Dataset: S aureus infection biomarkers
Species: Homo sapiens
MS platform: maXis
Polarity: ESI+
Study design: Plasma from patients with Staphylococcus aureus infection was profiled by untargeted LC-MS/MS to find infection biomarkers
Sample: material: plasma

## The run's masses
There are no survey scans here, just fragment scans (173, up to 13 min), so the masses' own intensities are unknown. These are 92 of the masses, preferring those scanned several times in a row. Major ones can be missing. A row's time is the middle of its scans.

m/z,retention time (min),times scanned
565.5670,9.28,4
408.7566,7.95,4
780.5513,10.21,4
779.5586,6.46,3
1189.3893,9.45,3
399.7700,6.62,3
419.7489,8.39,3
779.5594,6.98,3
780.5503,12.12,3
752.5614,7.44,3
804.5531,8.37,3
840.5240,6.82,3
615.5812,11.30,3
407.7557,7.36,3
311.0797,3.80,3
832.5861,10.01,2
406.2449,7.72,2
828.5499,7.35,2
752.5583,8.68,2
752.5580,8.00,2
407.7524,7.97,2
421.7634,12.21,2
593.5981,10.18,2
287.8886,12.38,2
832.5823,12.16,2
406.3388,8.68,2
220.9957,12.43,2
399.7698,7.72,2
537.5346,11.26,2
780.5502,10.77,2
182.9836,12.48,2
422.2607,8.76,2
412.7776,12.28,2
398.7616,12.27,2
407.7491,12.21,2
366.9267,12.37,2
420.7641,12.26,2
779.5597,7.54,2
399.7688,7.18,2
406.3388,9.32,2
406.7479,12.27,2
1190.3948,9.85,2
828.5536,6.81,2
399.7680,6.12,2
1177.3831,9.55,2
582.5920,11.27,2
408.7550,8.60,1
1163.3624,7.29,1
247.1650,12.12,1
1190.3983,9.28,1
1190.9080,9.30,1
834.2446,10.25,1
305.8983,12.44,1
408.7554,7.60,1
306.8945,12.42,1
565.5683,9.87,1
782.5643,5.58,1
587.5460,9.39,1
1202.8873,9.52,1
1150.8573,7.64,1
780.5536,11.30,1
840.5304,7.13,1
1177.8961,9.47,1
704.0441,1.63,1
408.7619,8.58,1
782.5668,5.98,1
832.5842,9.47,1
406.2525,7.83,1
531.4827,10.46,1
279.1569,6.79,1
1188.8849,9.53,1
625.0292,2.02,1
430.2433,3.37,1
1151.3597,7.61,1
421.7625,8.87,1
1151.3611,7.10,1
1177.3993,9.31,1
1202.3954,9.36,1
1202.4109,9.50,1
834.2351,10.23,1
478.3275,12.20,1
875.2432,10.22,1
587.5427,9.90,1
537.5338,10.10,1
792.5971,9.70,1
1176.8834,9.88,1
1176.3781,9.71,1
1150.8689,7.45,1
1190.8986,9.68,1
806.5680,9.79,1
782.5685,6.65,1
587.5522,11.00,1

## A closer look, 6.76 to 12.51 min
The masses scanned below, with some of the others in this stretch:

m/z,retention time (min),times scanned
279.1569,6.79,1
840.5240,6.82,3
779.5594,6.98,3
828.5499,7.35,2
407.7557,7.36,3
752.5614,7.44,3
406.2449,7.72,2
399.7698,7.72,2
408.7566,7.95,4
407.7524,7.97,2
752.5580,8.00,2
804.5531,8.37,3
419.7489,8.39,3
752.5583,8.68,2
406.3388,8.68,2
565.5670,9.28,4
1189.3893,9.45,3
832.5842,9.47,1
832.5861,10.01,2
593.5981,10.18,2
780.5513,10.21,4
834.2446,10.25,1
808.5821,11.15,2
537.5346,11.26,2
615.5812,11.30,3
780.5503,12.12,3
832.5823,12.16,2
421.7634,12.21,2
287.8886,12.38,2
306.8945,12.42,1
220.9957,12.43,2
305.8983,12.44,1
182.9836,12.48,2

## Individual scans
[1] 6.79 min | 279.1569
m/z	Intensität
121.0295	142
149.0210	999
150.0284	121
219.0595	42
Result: Ion formula C16H23O4+; adduct and structure open. A better scan would help confirm this. Some main peaks are unassigned, so the spectrum may be mixed.

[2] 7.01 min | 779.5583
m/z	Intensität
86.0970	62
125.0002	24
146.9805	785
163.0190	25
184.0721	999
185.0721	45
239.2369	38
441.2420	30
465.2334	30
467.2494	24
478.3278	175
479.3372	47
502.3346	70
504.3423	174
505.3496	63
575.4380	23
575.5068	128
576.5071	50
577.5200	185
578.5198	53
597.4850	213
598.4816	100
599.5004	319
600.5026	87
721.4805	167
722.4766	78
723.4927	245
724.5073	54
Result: Precursor loses C4H8 to 723.4927. Small ions: 86.0970 C5H12N+.

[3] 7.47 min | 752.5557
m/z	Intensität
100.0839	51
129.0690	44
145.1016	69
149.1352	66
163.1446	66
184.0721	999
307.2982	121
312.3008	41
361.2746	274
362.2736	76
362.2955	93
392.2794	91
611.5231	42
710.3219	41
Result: Best ion formula, uncertain: C43H79NO7P+. Confidence 0.71.
Fragment ions: 392.2794 = C23H38NO4+; 307.2982 = C21H39O+; 145.1016 = C11H13+; 129.0690 = C10H9+

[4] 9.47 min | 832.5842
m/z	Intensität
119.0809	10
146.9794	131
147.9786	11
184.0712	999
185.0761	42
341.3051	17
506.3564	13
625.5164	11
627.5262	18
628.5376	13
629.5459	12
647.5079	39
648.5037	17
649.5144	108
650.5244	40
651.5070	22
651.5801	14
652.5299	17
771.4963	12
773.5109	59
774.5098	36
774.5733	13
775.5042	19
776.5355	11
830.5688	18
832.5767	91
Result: Best ion formula, uncertain: C46H84NNaO8P+. Confidence 0.61.
Fragment ions: 832.5767 = C46H84NNaO8P+ precursor; 773.5109 = C43H75NaO8P+ (loss of C3H9N)

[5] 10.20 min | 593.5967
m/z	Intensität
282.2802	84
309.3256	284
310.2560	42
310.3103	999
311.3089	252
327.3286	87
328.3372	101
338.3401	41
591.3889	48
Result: [M+H]+ of C38H76N2O2; a weak lead is CCCCCCCCCCCCCCCCCC(=O)NCCNC(=O)CCCCCCCCCCCCCCCCC or something close to it. Confidence 0.52.
Fragment ions: 338.3401 = C22H44NO+; 310.3103 = C20H40NO+; 309.3256 = C20H41N2+; 282.2802 = C18H36NO+
Ranked candidates for C38H76N2O2 [M+H]+: 0.44 CCCCCCCCCCCCCCCCCC(=O)NCCNC(=O)CCCCCCCCCCCCCCCCC; 0.56 other

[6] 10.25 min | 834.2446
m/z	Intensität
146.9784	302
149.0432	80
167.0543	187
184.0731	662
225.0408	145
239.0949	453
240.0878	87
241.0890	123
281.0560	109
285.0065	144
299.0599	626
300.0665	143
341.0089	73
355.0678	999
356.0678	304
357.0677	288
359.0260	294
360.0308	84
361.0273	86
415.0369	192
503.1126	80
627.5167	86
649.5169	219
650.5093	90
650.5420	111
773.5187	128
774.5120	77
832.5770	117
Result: Likely siloxane background ion. A better scan would help confirm this. Confidence 0.93.

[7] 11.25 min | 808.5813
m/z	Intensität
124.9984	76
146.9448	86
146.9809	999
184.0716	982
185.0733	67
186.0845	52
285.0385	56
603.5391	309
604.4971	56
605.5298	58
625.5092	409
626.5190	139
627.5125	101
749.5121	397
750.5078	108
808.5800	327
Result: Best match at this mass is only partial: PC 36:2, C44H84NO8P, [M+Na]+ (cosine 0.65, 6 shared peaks).

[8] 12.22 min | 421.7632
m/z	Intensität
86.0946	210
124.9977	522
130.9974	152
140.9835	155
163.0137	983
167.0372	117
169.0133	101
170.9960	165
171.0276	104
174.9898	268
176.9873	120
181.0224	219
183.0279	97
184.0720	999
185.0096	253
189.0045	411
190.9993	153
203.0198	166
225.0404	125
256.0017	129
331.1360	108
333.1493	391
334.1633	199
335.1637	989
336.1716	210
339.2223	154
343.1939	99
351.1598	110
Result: Small ions: 86.0946 C5H12N+.

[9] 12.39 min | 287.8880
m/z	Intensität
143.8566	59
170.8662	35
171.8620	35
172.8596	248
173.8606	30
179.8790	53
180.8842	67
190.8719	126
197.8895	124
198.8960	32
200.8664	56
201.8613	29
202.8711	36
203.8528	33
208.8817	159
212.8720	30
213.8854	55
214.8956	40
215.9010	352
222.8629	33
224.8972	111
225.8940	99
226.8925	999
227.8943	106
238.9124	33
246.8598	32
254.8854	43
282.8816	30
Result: Likely inorganic or metal-containing ion. Confidence 0.80.

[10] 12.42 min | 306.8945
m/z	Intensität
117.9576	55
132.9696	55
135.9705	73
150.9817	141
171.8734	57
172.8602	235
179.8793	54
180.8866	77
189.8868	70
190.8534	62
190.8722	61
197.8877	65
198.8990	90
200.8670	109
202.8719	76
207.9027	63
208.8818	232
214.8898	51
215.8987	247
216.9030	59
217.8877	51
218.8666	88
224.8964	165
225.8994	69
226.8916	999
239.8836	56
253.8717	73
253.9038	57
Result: Likely inorganic or metal-containing ion. A better scan would help confirm this. Confidence 0.78.

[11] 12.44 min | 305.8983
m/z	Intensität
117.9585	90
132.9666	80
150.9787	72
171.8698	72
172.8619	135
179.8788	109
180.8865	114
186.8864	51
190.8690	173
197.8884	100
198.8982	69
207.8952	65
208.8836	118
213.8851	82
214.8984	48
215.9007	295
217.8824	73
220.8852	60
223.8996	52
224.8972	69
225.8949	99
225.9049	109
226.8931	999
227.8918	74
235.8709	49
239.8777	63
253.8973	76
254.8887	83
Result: Likely inorganic or metal-containing ion. Confidence 0.80.

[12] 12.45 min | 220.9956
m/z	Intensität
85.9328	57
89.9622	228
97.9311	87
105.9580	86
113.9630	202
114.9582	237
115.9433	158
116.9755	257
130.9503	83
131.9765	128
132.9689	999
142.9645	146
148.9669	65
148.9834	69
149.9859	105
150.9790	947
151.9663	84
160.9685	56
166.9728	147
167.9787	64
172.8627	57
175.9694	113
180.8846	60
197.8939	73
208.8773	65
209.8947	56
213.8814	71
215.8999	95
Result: Likely inorganic or metal-containing ion. Confidence 0.80.

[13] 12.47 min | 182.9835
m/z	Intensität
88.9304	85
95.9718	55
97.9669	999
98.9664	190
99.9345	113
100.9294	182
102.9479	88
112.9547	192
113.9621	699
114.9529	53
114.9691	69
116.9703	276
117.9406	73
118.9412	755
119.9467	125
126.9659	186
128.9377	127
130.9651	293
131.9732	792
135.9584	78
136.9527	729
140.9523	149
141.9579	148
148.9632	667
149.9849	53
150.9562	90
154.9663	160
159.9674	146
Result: Likely inorganic or metal-containing ion. Confidence 0.80.

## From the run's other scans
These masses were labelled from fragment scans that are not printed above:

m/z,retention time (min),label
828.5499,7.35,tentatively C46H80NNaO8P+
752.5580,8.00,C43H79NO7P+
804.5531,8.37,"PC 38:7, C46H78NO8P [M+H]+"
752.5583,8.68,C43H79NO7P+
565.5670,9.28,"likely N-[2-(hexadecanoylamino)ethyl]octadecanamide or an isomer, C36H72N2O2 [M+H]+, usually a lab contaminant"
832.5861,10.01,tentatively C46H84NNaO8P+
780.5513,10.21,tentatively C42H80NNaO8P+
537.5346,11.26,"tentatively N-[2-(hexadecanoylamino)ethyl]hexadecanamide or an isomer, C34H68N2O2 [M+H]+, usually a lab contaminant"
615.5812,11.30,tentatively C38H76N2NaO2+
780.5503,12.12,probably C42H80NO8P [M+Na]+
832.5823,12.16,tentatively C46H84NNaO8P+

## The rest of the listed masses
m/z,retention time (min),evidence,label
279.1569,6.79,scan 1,probably C16H23O4+ (the spectrum may be mixed)
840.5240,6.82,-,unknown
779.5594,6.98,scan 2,unknown
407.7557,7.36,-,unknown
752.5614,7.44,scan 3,tentatively C43H79NO7P+
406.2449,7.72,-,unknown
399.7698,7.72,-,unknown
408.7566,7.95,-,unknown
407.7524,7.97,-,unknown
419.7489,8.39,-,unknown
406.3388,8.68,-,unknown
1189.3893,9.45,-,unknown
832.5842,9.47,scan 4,tentatively C46H84NNaO8P+
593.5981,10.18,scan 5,"tentatively CCCCCCCCCCCCCCCCCC(=O)NCCNC(=O)CCCCCCCCCCCCCCCCC or an isomer, C38H76N2O2 [M+H]+, usually a lab contaminant"
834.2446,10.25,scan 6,probably a siloxane background ion
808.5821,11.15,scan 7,unknown
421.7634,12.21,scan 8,unknown
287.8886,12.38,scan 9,probably an inorganic or metal-containing ion
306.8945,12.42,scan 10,probably an inorganic or metal-containing ion
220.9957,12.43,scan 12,probably an inorganic or metal-containing ion
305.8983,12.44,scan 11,probably an inorganic or metal-containing ion
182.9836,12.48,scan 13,probably an inorganic or metal-containing ion